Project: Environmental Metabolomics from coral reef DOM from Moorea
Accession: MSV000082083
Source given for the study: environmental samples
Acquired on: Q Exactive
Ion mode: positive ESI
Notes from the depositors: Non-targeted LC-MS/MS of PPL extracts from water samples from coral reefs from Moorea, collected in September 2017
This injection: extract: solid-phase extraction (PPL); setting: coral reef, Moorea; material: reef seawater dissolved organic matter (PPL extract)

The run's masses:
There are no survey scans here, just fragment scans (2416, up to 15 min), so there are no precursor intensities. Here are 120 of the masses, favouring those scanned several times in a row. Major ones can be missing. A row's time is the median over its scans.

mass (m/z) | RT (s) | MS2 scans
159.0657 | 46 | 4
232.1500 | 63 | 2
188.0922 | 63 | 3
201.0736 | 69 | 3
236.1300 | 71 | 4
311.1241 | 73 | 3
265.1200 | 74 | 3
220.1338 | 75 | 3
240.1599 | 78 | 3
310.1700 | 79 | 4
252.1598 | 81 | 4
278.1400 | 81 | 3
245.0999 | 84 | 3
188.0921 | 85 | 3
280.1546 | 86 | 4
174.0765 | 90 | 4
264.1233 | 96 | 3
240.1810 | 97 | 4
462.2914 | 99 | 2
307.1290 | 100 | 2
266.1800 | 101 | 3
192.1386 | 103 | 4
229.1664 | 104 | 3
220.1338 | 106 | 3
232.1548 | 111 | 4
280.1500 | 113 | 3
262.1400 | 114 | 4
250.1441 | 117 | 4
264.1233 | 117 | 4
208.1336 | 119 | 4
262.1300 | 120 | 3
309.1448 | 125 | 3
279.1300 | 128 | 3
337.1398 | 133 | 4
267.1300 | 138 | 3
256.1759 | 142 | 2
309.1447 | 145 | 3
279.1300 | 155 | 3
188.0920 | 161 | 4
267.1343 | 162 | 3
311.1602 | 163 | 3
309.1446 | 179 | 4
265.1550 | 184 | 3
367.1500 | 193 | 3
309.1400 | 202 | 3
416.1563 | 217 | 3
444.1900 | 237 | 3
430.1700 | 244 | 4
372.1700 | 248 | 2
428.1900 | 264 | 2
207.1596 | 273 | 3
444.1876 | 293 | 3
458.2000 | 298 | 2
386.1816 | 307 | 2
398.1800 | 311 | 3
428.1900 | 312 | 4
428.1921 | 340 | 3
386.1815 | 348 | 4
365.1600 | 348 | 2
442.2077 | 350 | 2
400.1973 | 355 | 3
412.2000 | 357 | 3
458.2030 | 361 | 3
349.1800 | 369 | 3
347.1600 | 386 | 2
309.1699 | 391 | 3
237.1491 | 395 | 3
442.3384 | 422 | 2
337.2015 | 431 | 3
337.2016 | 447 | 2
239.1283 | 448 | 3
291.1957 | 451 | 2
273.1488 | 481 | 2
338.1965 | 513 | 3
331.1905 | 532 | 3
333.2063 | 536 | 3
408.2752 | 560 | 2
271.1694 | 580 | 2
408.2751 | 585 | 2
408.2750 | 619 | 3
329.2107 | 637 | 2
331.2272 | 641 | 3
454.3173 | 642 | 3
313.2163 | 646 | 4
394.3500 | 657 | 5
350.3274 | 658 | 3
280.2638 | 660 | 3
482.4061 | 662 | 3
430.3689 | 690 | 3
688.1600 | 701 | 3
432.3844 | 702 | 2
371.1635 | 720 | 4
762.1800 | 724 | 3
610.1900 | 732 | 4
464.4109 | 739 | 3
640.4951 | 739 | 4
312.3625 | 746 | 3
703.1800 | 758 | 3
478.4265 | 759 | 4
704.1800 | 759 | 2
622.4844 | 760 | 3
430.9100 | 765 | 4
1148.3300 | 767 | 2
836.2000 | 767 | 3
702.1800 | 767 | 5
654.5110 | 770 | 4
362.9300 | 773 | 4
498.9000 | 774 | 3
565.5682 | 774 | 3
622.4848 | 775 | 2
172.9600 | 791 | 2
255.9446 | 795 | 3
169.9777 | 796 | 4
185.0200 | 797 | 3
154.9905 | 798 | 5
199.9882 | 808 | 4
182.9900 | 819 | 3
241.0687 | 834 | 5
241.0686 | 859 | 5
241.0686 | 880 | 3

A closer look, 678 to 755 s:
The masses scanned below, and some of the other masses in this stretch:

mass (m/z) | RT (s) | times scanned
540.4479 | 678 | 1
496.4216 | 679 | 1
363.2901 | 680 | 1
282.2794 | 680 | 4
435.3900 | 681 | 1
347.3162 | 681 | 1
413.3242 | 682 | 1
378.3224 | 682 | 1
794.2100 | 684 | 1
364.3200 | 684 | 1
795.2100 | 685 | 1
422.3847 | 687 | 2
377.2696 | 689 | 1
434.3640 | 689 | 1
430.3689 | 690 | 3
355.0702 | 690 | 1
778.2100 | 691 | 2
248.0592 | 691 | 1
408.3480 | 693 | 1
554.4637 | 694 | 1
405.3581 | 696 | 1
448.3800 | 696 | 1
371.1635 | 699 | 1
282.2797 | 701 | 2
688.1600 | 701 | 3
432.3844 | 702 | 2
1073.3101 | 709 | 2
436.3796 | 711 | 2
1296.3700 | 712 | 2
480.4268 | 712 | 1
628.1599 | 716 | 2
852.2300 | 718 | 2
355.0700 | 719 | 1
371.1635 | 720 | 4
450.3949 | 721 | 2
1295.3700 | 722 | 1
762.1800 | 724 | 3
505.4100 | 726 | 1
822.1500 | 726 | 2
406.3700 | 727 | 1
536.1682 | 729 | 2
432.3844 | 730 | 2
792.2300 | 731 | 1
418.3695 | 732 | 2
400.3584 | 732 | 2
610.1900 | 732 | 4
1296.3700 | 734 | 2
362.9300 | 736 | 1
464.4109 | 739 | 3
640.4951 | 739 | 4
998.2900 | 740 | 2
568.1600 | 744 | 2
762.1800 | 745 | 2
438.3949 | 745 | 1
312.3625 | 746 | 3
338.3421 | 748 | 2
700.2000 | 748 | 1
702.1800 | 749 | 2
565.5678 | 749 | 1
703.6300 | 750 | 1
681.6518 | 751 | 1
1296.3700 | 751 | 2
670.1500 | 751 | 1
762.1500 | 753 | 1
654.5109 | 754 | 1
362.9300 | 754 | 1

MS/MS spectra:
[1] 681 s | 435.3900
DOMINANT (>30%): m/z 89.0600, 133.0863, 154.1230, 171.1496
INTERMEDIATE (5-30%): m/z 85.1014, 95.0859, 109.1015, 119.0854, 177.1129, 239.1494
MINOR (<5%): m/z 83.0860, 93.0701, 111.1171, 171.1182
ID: Small ions: 171.1496 C9H19N2O+, 154.1230 C9H16NO+, 133.0863 C6H13O3+, 119.0854 C9H11+, 109.1015 C8H13+, 95.0859 C7H11+, 89.0600 C4H9O2+, 85.1014 C6H13+.

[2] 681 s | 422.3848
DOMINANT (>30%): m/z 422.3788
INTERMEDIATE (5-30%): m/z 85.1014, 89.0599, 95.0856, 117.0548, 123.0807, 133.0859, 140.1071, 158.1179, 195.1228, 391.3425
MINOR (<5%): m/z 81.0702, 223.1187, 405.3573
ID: Losses from the precursor: NH3 to 405.3573, CH5N to 391.3425. Small ions: 158.1179 C8H16NO2+, 140.1071 C8H14NO+, 123.0807 C8H11O+, 117.0548 C5H9O3+, 95.0856 C7H11+, 89.0599 C4H9O2+, 85.1014 C6H13+, 81.0702 C6H9+.

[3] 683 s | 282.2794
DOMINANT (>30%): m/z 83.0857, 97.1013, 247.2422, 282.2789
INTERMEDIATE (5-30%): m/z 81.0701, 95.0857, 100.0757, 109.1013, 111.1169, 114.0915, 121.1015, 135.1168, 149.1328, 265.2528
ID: C18H35NO, seen as [M+H]+: FA 18:1 amide. Compound class: fatty acid amide.
Peaks:
- 81.0701 C6H9+
- 83.0857 C6H11+
- 95.0857 C7H11+
- 97.1013 C7H13+
- 100.0757 C5H10NO+
- 109.1013 C8H13+
- 111.1169 C8H15+
- 114.0915 C6H12NO+
- 121.1015 C9H13+
- 135.1168 C10H15+
- 149.1328 C11H17+
- 247.2422 C18H31+ (loss of H2O + NH3)
- 265.2528 C18H33O+ (loss of NH3)
- 282.2789 precursor

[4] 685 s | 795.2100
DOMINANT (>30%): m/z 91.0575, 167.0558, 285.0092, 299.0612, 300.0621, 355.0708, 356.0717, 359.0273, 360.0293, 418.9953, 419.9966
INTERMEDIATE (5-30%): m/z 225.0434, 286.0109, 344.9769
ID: Unknown.

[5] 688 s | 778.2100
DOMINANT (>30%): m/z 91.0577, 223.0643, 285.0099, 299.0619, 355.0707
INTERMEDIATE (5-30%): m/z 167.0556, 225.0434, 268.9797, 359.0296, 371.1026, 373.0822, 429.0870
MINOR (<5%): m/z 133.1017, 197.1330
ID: Reads as siloxane background ion.

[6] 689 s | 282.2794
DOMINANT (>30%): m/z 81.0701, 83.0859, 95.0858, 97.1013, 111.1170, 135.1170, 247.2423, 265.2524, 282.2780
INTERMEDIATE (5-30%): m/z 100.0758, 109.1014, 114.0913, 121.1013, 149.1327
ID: The ion is C18H36NO+. Class: Fatty Acyls.
Peaks:
- 81.0701 C6H9+
- 83.0859 C6H11+
- 95.0858 C7H11+
- 97.1013 C7H13+
- 100.0758 C5H10NO+
- 109.1014 C8H13+
- 111.1170 C8H15+
- 114.0913 C6H12NO+
- 121.1013 C9H13+
- 135.1170 C10H15+
- 149.1327 C11H17+
- 247.2423 C18H31+ (loss of H2O + NH3)
- 265.2524 C18H33O+ (loss of NH3)
- 282.2780 precursor

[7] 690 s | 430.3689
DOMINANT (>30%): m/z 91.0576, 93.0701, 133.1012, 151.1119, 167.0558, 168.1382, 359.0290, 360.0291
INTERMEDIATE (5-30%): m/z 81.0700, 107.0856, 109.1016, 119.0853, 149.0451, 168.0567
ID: The ion is C28H48NO2+. This scan alone may not settle the call.

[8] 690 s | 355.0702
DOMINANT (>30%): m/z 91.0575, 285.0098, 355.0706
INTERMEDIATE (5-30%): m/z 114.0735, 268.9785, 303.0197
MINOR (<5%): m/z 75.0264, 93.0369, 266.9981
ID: Reads as siloxane background ion.

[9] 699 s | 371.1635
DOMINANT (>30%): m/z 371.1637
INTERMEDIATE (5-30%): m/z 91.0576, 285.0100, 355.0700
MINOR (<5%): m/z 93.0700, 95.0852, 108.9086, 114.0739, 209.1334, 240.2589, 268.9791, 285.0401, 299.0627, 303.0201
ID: Reads as siloxane background ion.

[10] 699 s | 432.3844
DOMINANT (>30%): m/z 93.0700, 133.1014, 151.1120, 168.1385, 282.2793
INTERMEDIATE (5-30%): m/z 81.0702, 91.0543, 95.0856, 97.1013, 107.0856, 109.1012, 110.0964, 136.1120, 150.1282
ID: Ion C28H50NO2+, likely [M+H]+ of C28H49NO2; structure open.
Peaks:
- 81.0702 C6H9+
- 91.0543 C7H7+
- 93.0700 C7H9+
- 95.0856 C7H11+
- 97.1013 C7H13+
- 107.0856 C8H11+
- 109.1012 C8H13+
- 110.0964 C7H12N+
- 133.1014 C10H13+
- 136.1120 C9H14N+
- 150.1282 C10H16N+
- 151.1120 C10H15O+
- 168.1385 C10H18NO+
- 282.2793 C18H36NO+

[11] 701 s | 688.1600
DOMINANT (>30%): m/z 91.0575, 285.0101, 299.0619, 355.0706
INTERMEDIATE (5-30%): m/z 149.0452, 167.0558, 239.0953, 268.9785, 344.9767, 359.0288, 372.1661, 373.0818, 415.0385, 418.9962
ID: Reads as siloxane background ion.

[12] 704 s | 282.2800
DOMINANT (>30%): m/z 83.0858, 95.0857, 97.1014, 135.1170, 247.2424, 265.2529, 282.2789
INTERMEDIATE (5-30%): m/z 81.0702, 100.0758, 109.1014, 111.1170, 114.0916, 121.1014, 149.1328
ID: The ion is C18H36NO+. Class: Fatty Acyls.
Peaks:
- 81.0702 C6H9+
- 83.0858 C6H11+
- 95.0857 C7H11+
- 97.1014 C7H13+
- 100.0758 C5H10NO+
- 109.1014 C8H13+
- 111.1170 C8H15+
- 114.0916 C6H12NO+
- 121.1014 C9H13+
- 135.1170 C10H15+
- 149.1328 C11H17+
- 247.2424 C18H31+ (loss of H2O + NH3)
- 265.2529 C18H33O+ (loss of NH3)
- 282.2789 precursor

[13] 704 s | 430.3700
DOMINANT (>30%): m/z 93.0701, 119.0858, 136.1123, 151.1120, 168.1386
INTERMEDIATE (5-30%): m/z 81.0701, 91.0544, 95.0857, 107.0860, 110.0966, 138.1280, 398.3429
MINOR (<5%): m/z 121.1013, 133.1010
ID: The ion is C28H48NO2+.
Peaks:
- 81.0701 C6H9+
- 91.0544 C7H7+
- 93.0701 C7H9+
- 95.0857 C7H11+
- 107.0860 C8H11+
- 110.0966 C7H12N+
- 119.0858 C9H11+
- 121.1013 C9H13+
- 133.1010 C10H13+
- 136.1123 C9H14N+
- 138.1280 C9H16N+
- 151.1120 C10H15O+
- 168.1386 C10H18NO+
- 398.3429 C27H44NO+ (loss of CH4O)

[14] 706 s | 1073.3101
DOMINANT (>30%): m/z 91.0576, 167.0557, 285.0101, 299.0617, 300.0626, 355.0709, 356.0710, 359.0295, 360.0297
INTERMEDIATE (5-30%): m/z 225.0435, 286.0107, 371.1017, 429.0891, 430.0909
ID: Reads as siloxane background ion.

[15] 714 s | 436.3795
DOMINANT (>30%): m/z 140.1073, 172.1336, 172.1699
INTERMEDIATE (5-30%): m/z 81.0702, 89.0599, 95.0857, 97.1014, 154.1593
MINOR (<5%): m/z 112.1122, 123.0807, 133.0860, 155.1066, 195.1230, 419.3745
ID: Ion C27H50NO3+, likely [M+H]+ of C27H49NO3; structure open.
Peaks:
- 81.0702 C6H9+
- 95.0857 C7H11+
- 97.1014 C7H13+
- 123.0807 C8H11O+
- 140.1073 C8H14NO+
- 154.1593 C10H20N+
- 172.1336 C9H18NO2+
- 172.1699 C10H22NO+

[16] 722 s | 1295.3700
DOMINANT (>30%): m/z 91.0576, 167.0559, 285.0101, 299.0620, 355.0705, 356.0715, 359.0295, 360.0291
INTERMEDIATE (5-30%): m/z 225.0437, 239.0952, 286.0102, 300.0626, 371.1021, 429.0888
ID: Reads as siloxane background ion.

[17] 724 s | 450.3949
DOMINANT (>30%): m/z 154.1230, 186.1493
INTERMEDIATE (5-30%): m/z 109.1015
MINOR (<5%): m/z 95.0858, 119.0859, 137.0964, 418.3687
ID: The ion is C28H52NO3+. Class: Fatty Acyls.
Peaks:
- 109.1015 C8H13+
- 137.0964 C9H13O+
- 154.1230 C9H16NO+
- 186.1493 C10H20NO2+

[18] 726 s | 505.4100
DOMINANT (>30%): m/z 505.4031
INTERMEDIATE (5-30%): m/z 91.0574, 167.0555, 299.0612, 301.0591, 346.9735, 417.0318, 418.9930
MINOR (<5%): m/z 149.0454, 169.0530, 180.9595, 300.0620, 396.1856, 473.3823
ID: Reads as siloxane background ion.

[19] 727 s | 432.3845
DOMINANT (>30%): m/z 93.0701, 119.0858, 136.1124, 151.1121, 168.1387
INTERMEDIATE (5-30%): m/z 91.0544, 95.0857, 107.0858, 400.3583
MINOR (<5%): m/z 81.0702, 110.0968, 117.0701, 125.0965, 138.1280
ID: Ion C28H50NO2+, likely [M+H]+ of C28H49NO2; structure open.
Peaks:
- 81.0702 C6H9+
- 91.0544 C7H7+
- 93.0701 C7H9+
- 95.0857 C7H11+
- 107.0858 C8H11+
- 110.0968 C7H12N+
- 119.0858 C9H11+
- 136.1124 C9H14N+
- 138.1280 C9H16N+
- 151.1121 C10H15O+
- 168.1387 C10H18NO+
- 400.3583 C27H46NO+ (loss of CH4O)

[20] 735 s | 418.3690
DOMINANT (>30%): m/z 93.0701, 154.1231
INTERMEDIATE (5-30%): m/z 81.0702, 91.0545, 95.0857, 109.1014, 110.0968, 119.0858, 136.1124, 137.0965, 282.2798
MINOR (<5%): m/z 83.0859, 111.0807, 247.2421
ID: Tentative composition C27H48NO2+.
Peaks:
- 81.0702 C6H9+
- 83.0859 C6H11+
- 91.0545 C7H7+
- 93.0701 C7H9+
- 95.0857 C7H11+
- 109.1014 C8H13+
- 110.0968 C7H12N+
- 111.0807 C7H11O+
- 119.0858 C9H11+
- 136.1124 C9H14N+
- 137.0965 C9H13O+
- 154.1231 C9H16NO+
- 282.2798 C18H36NO+

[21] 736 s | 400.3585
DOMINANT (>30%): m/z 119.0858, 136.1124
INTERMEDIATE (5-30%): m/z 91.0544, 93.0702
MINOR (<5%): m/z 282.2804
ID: The ion is C27H46NO+.
Peaks:
- 91.0544 C7H7+
- 93.0702 C7H9+
- 119.0858 C9H11+
- 136.1124 C9H14N+

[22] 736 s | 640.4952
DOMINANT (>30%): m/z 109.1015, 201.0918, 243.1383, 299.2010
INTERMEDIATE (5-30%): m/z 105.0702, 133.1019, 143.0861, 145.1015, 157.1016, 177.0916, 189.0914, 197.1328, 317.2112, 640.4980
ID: Ion C40H66NO5+, likely [M+NH4]+ of C40H62O5; structure open.
Peaks:
- 105.0702 C8H9+
- 109.1015 C8H13+
- 133.1019 C10H13+
- 143.0861 C11H11+
- 145.1015 C11H13+
- 157.1016 C12H13+
- 177.0916 C11H13O2+
- 189.0914 C12H13O2+
- 197.1328 C15H17+
- 201.0918 C13H13O2+
- 243.1383 C16H19O2+
- 299.2010 C20H27O2+
- 317.2112 C20H29O3+
- 640.4980 precursor

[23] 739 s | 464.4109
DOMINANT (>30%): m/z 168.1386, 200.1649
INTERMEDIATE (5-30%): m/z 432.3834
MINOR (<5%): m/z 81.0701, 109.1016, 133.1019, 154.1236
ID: The ion is C29H54NO3+.
Peaks:
- 168.1386 C10H18NO+
- 200.1649 C11H22NO2+
- 432.3834 C28H50NO2+ (loss of CH4O)

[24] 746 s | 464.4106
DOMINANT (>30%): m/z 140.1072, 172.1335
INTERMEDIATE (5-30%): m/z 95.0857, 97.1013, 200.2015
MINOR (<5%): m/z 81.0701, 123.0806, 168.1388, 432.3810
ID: The ion is C29H54NO3+.
Peaks:
- 95.0857 C7H11+
- 97.1013 C7H13+
- 140.1072 C8H14NO+
- 168.1388 C10H18NO+
- 172.1335 C9H18NO2+
- 200.2015 C12H26NO+

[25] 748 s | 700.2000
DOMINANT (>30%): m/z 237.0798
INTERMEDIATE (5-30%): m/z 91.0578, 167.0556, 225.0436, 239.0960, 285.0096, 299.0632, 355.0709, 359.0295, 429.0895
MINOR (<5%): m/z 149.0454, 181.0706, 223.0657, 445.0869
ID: Reads as siloxane background ion.

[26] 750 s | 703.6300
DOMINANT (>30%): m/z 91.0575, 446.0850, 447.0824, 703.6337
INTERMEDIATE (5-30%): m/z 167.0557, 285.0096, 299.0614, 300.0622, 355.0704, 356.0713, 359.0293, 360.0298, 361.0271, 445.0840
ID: The ion is C42H84N2NaO4+. This ion alone may not settle the call.

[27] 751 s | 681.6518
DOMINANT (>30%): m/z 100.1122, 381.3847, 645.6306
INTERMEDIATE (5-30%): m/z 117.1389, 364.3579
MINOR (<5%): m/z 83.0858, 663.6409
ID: Tentatively CCCCCCC(O)CCCCCCCCCCC(=O)NCCCCCCNC(=O)CCCCCCCCCCC(O)CCCCCC or a related isomer (C42H84N2O4, [M+H]+). Class: Fatty Acyls.
Peaks:
- 100.1122 C6H14N+
- 117.1389 C6H17N2+
- 364.3579 C24H46NO+
- 381.3847 C24H49N2O+
- 645.6306 C42H81N2O2+ (loss of 2 H2O)

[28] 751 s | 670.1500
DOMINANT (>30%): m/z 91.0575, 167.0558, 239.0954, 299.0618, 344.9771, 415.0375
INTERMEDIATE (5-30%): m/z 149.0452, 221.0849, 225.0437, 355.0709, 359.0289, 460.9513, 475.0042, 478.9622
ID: Reads as siloxane background ion.

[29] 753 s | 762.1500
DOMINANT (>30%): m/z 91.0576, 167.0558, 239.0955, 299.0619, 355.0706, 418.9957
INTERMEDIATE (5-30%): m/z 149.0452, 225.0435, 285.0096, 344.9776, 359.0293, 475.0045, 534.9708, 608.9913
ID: Reads as siloxane background ion.

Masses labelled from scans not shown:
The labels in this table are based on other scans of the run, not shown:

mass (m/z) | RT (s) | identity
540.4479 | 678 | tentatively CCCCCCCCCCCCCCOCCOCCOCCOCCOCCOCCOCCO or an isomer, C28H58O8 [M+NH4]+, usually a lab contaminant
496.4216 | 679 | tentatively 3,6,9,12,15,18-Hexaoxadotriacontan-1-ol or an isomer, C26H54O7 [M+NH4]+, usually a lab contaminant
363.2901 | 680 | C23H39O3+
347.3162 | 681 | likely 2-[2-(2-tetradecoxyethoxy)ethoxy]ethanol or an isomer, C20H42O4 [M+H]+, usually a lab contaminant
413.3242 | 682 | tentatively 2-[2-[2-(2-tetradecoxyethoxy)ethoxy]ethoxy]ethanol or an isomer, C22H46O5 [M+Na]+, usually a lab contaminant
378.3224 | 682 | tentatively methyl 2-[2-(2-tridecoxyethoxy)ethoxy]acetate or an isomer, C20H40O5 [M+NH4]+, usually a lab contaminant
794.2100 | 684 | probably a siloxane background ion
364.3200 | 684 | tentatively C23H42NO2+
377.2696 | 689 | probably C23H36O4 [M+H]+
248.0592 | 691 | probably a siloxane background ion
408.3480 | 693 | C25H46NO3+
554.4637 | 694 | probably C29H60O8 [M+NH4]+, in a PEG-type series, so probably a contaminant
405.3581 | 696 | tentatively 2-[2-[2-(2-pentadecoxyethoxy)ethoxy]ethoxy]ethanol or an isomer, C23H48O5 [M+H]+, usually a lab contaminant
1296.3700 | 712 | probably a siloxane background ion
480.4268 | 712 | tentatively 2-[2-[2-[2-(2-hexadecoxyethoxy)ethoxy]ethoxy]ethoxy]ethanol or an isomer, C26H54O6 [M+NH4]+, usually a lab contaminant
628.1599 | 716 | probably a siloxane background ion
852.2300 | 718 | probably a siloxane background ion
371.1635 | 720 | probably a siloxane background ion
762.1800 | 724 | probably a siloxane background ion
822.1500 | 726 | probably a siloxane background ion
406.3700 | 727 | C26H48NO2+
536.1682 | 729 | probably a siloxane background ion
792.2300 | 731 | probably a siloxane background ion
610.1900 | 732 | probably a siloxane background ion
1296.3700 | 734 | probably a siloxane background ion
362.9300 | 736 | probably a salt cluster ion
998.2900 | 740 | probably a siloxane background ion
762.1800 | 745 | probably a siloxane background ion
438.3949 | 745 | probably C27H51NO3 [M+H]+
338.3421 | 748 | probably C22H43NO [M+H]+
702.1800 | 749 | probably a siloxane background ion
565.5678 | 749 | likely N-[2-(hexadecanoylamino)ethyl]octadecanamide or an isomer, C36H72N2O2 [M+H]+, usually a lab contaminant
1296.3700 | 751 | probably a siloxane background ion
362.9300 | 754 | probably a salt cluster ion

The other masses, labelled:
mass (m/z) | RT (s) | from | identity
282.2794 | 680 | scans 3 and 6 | putatively FA 18:1 amide, C18H35NO [M+H]+, usually a lab contaminant
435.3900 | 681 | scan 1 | unknown
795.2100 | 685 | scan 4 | unknown
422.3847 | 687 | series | probably an ethoxylated polymer, in a series 44.026 Da apart in neutral mass
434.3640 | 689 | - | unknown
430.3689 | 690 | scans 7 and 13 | probably C28H48NO2+
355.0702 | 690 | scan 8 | probably a siloxane background ion
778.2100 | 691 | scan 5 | probably a siloxane background ion
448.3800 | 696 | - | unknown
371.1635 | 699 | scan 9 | probably a siloxane background ion
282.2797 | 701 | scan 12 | C18H36NO+
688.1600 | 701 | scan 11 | probably a siloxane background ion
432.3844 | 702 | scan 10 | probably C28H49NO2 [M+H]+
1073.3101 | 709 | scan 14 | probably a siloxane background ion
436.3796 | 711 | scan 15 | probably C27H49NO3 [M+H]+
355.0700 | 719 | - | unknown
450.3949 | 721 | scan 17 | C28H52NO3+
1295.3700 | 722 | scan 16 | probably a siloxane background ion
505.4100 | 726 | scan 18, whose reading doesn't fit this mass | unknown
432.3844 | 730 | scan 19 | probably C28H49NO2 [M+H]+
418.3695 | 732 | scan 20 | tentatively C27H48NO2+
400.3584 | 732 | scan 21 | C27H46NO+
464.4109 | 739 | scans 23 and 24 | C29H54NO3+
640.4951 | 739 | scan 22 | probably C40H62O5 [M+NH4]+
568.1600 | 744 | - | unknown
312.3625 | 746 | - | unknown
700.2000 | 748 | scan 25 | probably a siloxane background ion
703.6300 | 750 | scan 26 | probably C42H84N2NaO4+
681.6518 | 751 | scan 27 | tentatively CCCCCCC(O)CCCCCCCCCCC(=O)NCCCCCCNC(=O)CCCCCCCCCCC(O)CCCCCC or an isomer, C42H84N2O4 [M+H]+, usually a lab contaminant
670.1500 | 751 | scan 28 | probably a siloxane background ion
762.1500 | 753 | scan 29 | probably a siloxane background ion
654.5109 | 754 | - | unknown